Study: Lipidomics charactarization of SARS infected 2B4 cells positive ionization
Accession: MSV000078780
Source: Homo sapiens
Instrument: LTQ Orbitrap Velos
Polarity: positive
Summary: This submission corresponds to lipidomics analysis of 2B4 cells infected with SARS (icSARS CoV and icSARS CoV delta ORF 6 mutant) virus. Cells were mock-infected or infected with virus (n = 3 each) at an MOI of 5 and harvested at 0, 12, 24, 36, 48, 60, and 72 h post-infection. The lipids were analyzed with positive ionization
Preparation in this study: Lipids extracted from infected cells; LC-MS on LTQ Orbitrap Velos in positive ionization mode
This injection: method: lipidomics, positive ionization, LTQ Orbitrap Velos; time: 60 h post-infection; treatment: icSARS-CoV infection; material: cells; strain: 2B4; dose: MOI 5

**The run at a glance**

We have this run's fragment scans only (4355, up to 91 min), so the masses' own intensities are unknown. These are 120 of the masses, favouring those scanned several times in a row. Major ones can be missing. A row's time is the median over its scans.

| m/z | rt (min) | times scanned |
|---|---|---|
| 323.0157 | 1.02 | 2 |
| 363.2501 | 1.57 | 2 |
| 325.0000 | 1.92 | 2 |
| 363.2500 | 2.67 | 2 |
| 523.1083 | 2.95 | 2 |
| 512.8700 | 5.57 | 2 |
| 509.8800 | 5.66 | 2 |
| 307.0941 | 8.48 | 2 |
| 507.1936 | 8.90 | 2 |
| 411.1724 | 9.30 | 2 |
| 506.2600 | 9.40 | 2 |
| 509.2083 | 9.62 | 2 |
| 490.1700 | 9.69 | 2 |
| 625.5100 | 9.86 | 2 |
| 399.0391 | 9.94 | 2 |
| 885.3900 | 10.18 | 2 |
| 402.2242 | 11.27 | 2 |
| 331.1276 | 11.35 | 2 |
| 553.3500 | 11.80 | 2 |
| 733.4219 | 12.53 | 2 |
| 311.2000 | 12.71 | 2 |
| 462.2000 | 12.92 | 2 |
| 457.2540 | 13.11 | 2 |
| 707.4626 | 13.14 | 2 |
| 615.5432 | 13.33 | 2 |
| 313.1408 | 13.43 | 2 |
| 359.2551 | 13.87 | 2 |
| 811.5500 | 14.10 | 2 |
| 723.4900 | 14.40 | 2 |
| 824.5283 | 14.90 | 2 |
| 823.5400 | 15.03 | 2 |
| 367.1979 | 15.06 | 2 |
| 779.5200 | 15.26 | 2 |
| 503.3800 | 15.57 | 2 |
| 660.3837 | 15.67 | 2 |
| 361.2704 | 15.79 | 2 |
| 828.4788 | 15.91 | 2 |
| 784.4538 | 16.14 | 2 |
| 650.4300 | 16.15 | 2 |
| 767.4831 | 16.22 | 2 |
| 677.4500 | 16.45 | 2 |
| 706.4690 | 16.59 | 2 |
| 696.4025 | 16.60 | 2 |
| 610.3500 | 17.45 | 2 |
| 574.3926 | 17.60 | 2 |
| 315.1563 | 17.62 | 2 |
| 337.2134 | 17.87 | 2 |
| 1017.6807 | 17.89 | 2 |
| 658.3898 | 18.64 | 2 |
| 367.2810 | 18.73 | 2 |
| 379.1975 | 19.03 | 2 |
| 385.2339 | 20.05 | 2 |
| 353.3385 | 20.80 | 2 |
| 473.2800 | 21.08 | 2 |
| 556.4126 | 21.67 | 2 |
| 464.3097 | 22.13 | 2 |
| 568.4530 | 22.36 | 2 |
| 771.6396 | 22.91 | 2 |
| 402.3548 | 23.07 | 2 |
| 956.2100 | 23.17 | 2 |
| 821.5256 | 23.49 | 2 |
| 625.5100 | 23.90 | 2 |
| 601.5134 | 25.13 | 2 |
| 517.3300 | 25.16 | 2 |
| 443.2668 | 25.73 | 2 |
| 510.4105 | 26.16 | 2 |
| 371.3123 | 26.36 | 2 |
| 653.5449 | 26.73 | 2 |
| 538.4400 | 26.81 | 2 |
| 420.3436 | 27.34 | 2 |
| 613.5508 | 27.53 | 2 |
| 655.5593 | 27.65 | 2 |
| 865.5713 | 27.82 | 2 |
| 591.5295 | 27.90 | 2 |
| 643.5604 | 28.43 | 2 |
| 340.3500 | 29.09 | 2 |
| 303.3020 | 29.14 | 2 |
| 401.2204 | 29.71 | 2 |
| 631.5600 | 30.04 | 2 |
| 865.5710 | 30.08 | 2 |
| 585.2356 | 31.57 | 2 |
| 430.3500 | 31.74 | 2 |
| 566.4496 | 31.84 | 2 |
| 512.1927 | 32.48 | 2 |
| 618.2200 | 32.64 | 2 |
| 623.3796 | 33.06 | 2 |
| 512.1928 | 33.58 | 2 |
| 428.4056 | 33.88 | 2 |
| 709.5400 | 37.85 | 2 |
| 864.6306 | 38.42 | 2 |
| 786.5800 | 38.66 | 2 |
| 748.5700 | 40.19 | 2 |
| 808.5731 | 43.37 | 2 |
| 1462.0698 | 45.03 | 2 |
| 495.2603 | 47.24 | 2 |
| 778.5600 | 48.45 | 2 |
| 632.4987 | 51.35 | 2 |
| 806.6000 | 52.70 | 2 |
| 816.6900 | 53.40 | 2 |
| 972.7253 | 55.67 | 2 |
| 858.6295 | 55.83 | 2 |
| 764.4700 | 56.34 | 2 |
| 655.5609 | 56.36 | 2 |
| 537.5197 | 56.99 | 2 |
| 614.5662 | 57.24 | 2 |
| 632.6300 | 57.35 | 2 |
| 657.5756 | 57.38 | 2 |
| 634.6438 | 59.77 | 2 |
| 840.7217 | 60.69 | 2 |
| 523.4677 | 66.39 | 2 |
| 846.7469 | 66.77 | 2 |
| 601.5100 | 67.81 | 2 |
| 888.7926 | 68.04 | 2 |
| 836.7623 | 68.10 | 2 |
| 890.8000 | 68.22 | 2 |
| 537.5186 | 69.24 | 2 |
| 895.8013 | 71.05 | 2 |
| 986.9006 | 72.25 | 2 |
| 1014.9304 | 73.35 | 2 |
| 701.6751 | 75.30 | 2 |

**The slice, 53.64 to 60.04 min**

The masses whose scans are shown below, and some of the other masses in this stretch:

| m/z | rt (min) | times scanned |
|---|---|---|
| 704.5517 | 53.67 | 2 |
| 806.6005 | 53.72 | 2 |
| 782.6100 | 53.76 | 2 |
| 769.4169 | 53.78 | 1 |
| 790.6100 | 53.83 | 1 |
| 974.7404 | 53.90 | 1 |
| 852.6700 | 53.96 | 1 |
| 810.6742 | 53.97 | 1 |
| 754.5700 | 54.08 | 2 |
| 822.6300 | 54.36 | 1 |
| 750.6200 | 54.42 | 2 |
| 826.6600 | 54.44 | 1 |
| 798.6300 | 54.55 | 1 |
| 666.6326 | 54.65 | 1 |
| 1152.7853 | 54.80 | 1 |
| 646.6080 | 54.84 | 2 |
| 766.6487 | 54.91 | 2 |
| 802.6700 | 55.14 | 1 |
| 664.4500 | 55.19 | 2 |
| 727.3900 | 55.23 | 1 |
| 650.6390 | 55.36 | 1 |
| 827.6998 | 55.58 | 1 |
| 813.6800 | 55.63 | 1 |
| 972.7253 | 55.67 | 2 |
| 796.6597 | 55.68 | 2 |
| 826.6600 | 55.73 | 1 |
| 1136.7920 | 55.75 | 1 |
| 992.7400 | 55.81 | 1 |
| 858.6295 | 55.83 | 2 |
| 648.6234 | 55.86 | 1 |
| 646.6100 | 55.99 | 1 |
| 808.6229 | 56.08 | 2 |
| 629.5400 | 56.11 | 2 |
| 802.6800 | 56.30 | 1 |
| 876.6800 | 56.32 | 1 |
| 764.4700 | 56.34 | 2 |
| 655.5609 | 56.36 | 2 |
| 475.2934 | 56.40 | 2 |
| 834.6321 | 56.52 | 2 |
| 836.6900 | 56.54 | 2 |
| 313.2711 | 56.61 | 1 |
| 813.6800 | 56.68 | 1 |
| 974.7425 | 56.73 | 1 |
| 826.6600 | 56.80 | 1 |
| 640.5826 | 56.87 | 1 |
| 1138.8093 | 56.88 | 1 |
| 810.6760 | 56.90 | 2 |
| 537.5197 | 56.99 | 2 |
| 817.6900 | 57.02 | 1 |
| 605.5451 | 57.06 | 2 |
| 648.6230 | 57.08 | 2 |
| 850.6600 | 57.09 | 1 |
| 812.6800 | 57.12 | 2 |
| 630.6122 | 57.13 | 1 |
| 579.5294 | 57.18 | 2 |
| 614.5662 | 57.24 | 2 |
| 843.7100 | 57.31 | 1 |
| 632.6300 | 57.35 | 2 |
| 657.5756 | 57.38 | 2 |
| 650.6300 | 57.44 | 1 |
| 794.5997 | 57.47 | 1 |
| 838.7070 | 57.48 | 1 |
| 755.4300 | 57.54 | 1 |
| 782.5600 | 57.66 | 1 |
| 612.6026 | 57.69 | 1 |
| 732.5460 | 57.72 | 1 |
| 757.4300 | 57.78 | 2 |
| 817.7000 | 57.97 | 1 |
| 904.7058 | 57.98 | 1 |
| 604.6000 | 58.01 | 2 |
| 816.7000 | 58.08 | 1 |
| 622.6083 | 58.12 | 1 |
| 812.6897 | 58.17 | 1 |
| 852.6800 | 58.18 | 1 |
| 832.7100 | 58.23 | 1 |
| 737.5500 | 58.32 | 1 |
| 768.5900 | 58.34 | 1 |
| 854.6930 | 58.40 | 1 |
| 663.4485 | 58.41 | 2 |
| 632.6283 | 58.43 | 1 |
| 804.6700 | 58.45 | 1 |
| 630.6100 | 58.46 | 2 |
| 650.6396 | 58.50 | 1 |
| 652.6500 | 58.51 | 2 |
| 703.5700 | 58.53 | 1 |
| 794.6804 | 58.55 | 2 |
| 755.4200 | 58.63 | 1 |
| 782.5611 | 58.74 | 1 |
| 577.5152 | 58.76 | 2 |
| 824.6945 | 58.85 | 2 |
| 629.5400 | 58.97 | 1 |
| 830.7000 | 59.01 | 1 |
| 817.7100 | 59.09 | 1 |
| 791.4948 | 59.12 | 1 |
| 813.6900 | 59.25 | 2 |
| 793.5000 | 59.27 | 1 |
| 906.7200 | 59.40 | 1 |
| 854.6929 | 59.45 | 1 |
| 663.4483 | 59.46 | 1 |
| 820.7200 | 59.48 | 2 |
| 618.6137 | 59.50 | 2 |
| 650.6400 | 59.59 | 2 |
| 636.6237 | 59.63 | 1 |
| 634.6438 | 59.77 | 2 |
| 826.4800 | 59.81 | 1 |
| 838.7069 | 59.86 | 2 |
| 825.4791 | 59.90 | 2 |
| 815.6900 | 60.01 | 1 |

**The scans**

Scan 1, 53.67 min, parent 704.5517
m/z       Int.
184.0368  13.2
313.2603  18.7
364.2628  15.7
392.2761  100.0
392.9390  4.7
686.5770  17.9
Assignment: Ion formula C39H79NO7P+; adduct and structure open. A better scan would help confirm this.

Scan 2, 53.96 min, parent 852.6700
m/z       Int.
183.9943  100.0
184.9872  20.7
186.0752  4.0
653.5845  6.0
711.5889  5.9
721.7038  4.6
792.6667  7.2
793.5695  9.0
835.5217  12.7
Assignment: Ion formula probably C50H93NO7P+. The selected precursor is its M+2 isotope peak.

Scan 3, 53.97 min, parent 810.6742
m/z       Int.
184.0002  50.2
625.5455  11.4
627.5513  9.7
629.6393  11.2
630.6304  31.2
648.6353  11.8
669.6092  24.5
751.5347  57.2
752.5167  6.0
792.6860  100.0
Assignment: Ion formula probably C48H92NO8+. Much of the strong signal is not assigned to this ion.

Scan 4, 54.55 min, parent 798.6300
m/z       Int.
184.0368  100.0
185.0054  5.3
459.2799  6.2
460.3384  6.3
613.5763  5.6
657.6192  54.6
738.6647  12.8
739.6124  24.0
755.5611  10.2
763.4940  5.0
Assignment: Ion formula probably C44H90NNaO7P+. Another ion of the same compound would help confirm this.

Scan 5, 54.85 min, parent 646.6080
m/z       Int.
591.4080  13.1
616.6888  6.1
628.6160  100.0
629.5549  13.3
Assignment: Ion formula C42H80NO3+; adduct and structure open. A better scan would help confirm this. Much of the strong signal is not assigned to this ion.

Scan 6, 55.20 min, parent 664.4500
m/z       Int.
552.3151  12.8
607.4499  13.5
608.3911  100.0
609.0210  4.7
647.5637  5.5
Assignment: Ion formula probably C42H64O4P+. The selected precursor is its M+1 isotope peak.

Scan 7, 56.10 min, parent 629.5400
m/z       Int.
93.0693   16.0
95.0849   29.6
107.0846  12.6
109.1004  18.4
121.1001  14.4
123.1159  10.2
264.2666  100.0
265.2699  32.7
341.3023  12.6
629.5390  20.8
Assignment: By mass alone: 123.1159 C9H15+, 121.1001 C9H13+, 109.1004 C8H13+, 107.0846 C8H11+, 95.0849 C7H11+, 93.0693 C7H9+.

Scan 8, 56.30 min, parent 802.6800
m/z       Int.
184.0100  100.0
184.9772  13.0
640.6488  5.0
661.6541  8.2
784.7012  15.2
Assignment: Ion formula probably C46H94N2O6P+. The selected precursor is its M+1 isotope peak.

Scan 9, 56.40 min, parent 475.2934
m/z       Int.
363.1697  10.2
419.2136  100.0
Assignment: Ion formula C28H44O4P+; adduct and structure open. A better scan would help confirm this. Much of the strong signal is not assigned to this ion.

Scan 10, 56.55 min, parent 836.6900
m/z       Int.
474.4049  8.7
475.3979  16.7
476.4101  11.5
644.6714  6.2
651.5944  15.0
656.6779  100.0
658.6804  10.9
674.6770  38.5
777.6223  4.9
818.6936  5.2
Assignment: A weak lead: HexCer 44:3;O2, C50H93NO8, [M+H]+. A better scan would help confirm this. Confidence 0.60.
Assigned peaks:
  674.6770 = C45H88NO2+
  475.3979 = C30H53NO3+•

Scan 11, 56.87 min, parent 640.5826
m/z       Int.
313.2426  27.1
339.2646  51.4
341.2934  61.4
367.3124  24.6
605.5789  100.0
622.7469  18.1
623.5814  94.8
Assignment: Ion formula probably C39H78NO5+.

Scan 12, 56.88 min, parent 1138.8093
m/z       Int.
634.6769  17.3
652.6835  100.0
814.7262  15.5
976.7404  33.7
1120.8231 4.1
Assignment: Ion formula probably C60H116NO18+. A better scan would help confirm this. Confidence 0.70.
Assigned peaks:
  976.7404 = C57H102NO11+
  652.6835 = C47H88+•

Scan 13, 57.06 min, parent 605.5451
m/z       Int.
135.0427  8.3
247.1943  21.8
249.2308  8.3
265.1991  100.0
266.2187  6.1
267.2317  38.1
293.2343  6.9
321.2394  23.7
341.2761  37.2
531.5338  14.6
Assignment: Ion formula C39H73O4+; adduct and structure open. A better scan would help confirm this.

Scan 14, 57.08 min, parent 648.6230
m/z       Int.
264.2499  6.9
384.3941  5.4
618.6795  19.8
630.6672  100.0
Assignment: Ion formula C42H82NO3+; adduct and structure open. A better scan would help confirm this. Much of the strong signal is not assigned to this ion.

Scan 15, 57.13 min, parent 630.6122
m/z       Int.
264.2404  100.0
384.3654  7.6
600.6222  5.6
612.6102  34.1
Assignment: Ion formula probably C42H80NO2+. A better scan would help confirm this. Much of the strong signal is not assigned to this ion.

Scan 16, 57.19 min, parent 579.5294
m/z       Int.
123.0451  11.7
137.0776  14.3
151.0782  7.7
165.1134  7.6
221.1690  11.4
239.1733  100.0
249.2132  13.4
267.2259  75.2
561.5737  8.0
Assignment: Ion formula C37H71O4+; adduct and structure open. A better scan would help confirm this.

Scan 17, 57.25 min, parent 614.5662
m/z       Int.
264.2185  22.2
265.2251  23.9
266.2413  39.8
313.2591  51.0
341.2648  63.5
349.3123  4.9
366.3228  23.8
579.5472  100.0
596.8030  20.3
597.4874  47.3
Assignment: Ion formula probably C37H76NO5+.

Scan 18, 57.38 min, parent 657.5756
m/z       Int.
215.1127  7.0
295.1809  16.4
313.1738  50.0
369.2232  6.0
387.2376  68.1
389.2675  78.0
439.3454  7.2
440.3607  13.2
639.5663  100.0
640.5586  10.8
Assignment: Ion formula probably C43H77O4+.

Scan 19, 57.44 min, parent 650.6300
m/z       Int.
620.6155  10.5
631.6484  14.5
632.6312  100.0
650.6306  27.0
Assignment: Reads as inorganic or metal-containing ion. Confidence 0.80.

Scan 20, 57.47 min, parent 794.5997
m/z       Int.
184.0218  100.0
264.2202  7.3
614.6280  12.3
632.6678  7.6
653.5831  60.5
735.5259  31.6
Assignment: Ion formula probably C46H85NO7P+.

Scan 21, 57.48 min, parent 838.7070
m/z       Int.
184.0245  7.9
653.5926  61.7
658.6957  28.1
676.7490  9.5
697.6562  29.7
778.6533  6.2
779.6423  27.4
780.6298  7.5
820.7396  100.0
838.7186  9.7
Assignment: Ion formula probably C50H96NO8+. A better scan would help confirm this.

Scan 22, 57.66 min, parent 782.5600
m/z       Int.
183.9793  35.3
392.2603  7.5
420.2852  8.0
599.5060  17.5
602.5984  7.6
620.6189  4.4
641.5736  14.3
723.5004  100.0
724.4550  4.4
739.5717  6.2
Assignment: Ion formula probably C42H82NNaO8P+.

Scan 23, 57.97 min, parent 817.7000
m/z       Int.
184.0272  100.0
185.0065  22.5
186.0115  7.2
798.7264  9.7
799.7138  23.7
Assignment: Ion formula probably C47H96N2O6P+. The selected precursor is its M+2 isotope peak. Confidence 0.61.

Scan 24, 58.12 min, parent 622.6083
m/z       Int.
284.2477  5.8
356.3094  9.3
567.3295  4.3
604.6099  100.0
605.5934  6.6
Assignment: Ion formula probably C40H80NO3+. A better scan would help confirm this.

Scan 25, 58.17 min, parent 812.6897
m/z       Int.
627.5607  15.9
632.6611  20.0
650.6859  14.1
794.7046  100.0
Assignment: Ion formula probably C48H94NO8+. Much of the strong signal is not assigned to this ion.

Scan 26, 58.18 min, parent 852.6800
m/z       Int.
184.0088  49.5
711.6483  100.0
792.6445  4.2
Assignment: A weak lead: PC O-42:4, C50H94NO7P, [M+H]+. A better scan would help confirm this. Confidence 0.64.

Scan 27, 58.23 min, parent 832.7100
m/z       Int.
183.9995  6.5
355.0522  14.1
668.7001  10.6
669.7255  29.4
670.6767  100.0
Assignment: Ion formula probably C48H96NO9+. The selected precursor is its M+2 isotope peak.

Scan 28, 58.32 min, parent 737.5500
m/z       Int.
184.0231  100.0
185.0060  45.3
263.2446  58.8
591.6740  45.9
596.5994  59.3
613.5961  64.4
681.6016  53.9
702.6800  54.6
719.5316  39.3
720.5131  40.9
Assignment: Ion formula probably C42H78N2O6P+. A better scan would help confirm this.

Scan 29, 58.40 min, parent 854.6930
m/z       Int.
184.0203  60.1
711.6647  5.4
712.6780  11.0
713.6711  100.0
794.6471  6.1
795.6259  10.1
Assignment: Ion formula probably C50H97NO7P+. A better scan would help confirm this.

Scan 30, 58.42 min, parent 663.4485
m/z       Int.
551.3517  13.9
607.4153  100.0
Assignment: Ion formula C42H64O4P+; adduct and structure open. A better scan would help confirm this. Much of the strong signal is not assigned to this ion.

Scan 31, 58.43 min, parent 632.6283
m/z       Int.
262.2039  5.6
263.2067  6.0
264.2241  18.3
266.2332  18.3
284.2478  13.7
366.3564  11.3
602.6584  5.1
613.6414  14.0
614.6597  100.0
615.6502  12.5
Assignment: Reads as inorganic or metal-containing ion. A better scan would help confirm this. Confidence 0.78.

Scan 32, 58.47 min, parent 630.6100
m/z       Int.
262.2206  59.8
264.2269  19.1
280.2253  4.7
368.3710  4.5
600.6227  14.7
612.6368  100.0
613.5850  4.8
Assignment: Ion formula C42H80NO2+; adduct and structure open. A better scan would help confirm this. Much of the strong signal is not assigned to this ion.

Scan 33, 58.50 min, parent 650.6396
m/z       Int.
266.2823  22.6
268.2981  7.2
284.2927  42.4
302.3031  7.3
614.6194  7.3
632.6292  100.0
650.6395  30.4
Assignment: A weak lead: Cer 42:1;O2, C42H83NO3, [M+H]+. Confidence 0.51.
Assigned peaks:
  650.6395 = C42H84NO3+ (precursor)
  632.6292 = C42H82NO2+
  614.6194 = C42H80NO+
  302.3031 = C18H40NO2+
  284.2927 = C18H38NO+
  268.2981 = C18H38N+
  266.2823 = C18H36N+

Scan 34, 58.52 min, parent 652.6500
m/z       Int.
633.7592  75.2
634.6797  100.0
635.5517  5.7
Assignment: Reads as inorganic or metal-containing ion. A better scan would help confirm this. Confidence 0.78.

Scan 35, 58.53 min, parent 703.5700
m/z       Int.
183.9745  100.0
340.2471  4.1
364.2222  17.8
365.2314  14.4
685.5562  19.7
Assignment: Candidate ion formulas, none certain: C39H80N2O6P+ 0.80. Top candidate: [M+H]+ of C39H79N2O6P. Under C39H80N2O6P+: assigned ions: 685.5562 C39H78N2O5P+, 364.2222 C17H35NO5P+.

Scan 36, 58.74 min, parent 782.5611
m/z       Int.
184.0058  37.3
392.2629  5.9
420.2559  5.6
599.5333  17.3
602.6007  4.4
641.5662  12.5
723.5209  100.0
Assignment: Ion formula probably C42H82NNaO8P+. A better scan would help confirm this.

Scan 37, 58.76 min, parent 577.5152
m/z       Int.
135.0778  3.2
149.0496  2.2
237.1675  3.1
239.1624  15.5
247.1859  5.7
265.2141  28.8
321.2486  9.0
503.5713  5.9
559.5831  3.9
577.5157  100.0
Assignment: Ion formula probably C37H69O4+. A better scan would help confirm this. Confidence 0.80.
Assigned peaks:
  577.5157 = C37H69O4+ (precursor)
  265.2141 = C17H29O2+
  239.1624 = C14H23O3+

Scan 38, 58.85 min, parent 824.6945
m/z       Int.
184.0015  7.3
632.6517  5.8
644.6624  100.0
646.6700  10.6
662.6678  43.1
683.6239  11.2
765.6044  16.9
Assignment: Ion formula probably C49H94NO8+. A better scan would help confirm this.

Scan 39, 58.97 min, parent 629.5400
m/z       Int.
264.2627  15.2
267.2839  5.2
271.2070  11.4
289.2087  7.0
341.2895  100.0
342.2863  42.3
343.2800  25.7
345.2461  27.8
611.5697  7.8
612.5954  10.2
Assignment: Candidate ion formulas, none certain: C36H73N2O6+ 0.12.

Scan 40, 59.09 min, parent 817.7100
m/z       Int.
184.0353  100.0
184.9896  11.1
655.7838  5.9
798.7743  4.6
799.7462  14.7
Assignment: A weak lead: SM 42:0;O2, C47H97N2O6P, [M+H]+. Another ion of the same compound would help confirm this. Confidence 0.67.
Assigned peaks:
  184.0353 = C4H11NO5P+

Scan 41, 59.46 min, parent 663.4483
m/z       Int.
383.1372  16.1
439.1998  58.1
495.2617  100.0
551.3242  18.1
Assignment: [M+H]+ of C42H63O4P; probably Tris(2,4-di-tert-butylphenyl)phosphate, CC(C)(C)c1ccc(OP(=O)(Oc2ccc(C(C)(C)C)cc2C(C)(C)C)Oc2ccc(C(C)(C)C)cc2C(C)(C)C)c(C(C)(C)C)c1 or a near isomer. Confidence 0.83.
Possible structures for C42H63O4P [M+H]+ (probability):
  43% Tris(2,4-di-tert-butylphenyl)phosphate, CC(C)(C)c1ccc(OP(=O)(Oc2ccc(C(C)(C)C)cc2C(C)(C)C)Oc2ccc(C(C)(C)C)cc2C(C)(C)C)c(C(C)(C)C)c1
  3% tris(3,5-ditert-butylphenyl) phosphate, CC(C)(C)c1cc(OP(=O)(Oc2cc(C(C)(C)C)cc(C(C)(C)C)c2)Oc2cc(C(C)(C)C)cc(C(C)(C)C)c2)cc(C(C)(C)C)c1
  54% something else
Assigned peaks:
  551.3242 = C34H48O4P+
  495.2617 = C30H40O4P+
  439.1998 = C26H32O4P+
  383.1372 = C22H24O4P+

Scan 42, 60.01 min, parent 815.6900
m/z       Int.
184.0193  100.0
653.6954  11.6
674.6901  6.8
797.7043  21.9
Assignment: Ion formula probably C47H96N2O6P+. A better scan would help confirm this.

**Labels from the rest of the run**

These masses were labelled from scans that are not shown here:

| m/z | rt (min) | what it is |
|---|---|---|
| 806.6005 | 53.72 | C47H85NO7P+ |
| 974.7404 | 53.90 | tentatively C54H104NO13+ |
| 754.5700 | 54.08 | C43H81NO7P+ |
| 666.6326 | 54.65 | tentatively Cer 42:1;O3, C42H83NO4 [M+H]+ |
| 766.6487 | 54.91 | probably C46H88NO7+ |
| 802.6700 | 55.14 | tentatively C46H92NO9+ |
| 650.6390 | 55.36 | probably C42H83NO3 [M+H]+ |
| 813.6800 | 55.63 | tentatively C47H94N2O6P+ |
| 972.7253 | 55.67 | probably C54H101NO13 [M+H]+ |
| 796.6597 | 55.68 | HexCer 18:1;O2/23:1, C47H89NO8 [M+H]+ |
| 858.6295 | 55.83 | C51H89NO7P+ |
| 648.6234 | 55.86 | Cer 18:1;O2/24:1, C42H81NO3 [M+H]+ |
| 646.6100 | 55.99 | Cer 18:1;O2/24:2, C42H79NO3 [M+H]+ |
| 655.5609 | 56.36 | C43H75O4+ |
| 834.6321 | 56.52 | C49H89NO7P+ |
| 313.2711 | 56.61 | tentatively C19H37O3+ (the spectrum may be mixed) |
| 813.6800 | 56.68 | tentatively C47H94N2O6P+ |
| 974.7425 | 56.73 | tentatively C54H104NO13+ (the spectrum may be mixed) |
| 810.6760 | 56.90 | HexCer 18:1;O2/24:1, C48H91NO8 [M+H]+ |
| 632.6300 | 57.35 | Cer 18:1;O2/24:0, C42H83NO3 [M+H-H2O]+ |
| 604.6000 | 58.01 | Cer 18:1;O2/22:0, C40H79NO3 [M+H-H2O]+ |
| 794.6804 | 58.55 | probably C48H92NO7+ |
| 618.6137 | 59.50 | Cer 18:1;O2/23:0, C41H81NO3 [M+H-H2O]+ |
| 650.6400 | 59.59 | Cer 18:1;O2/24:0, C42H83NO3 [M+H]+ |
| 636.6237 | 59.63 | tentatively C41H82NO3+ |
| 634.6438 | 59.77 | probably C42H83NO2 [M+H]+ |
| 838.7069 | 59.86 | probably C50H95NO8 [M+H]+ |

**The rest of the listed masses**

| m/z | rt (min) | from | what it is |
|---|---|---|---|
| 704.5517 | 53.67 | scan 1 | probably C39H79NO7P+ |
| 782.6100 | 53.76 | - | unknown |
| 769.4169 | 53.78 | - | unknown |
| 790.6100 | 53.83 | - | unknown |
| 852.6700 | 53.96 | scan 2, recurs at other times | perhaps an isotope peak of C50H93NO7P+ (perhaps background, or a peak's tail) |
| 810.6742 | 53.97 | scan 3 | tentatively C48H92NO8+ (the spectrum may be mixed) |
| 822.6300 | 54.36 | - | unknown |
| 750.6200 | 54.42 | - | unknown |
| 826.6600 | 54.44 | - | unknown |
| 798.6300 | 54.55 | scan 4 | tentatively C44H90NNaO7P+ |
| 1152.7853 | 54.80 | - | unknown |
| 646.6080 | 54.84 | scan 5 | probably C42H80NO3+ (the spectrum may be mixed) |
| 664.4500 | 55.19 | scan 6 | perhaps an isotope peak of C42H64O4P+ |
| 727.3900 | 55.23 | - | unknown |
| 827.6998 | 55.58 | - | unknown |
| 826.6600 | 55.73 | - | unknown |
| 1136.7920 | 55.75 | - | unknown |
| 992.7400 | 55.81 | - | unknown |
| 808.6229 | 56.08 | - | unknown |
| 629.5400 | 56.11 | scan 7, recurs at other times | unknown (perhaps background, or a peak's tail) |
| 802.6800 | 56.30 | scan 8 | perhaps an isotope peak of C46H94N2O6P+ |
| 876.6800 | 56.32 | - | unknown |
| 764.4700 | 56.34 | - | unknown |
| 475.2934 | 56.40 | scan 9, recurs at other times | probably C28H44O4P+ (the spectrum may be mixed) (perhaps background, or a peak's tail) |
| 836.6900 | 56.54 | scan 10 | tentatively HexCer 44:3;O2, C50H93NO8 [M+H]+ |
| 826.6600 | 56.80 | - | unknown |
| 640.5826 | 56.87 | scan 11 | tentatively C39H78NO5+ |
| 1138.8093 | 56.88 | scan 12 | tentatively C60H116NO18+ |
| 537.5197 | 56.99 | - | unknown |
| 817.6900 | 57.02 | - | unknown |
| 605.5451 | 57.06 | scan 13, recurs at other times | probably C39H73O4+ (perhaps background, or a peak's tail) |
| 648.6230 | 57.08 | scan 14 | probably C42H82NO3+ (the spectrum may be mixed) |
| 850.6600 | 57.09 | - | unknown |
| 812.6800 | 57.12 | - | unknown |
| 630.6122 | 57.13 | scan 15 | tentatively C42H80NO2+ (the spectrum may be mixed) |
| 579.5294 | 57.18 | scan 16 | probably C37H71O4+ |
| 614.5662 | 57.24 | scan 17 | tentatively C37H76NO5+ |
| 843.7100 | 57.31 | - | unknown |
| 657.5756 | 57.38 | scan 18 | tentatively C43H77O4+ |
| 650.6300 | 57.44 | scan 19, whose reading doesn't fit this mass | unknown |
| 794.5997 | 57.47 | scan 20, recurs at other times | tentatively C46H85NO7P+ (perhaps background, or a peak's tail) |
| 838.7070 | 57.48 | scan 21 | tentatively C50H96NO8+ |
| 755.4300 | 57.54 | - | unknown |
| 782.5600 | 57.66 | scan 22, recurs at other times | tentatively C42H82NNaO8P+ (perhaps background, or a peak's tail) |
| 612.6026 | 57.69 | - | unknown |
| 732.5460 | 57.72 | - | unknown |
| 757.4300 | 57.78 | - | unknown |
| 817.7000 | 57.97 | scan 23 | perhaps an isotope peak of C47H96N2O6P+ |
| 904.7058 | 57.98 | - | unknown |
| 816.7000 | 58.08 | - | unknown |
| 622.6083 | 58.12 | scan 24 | tentatively C40H80NO3+ |
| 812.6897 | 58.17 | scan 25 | tentatively C48H94NO8+ (the spectrum may be mixed) |
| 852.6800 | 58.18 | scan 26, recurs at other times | tentatively PC O-42:4, C50H94NO7P [M+H]+ (perhaps background, or a peak's tail) |
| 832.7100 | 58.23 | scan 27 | perhaps an isotope peak of C48H96NO9+ |
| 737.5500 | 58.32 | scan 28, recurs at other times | tentatively C42H78N2O6P+ (perhaps background, or a peak's tail) |
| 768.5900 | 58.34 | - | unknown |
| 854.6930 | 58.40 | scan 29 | tentatively C50H97NO7P+ |
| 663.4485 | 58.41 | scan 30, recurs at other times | probably C42H64O4P+ (the spectrum may be mixed) (perhaps background, or a peak's tail) |
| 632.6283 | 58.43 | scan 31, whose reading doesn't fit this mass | unknown |
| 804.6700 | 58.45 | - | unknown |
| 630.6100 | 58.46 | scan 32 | probably C42H80NO2+ (the spectrum may be mixed) |
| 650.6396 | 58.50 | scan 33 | tentatively Cer 42:1;O2, C42H83NO3 [M+H]+ |
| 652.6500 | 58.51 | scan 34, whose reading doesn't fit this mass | unknown |
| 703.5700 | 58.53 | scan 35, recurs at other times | unknown (perhaps background, or a peak's tail) |
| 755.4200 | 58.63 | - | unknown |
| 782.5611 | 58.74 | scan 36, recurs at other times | tentatively C42H82NNaO8P+ (perhaps background, or a peak's tail) |
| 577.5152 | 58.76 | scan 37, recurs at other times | tentatively C37H69O4+ (perhaps background, or a peak's tail) |
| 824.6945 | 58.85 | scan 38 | tentatively C49H94NO8+ |
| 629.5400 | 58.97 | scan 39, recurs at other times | unknown (perhaps background, or a peak's tail) |
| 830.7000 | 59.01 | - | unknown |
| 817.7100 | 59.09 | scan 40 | tentatively SM 42:0;O2, C47H97N2O6P [M+H]+ |
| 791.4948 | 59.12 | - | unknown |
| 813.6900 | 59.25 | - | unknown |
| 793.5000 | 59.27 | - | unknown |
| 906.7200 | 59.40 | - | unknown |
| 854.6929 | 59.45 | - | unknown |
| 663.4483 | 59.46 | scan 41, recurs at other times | likely Tris(2,4-di-tert-butylphenyl)phosphate or an isomer, C42H63O4P [M+H]+, usually a lab contaminant (perhaps background, or a peak's tail) |
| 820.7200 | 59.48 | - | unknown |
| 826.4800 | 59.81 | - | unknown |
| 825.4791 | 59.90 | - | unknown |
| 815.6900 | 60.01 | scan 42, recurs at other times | tentatively C47H96N2O6P+ (perhaps background, or a peak's tail) |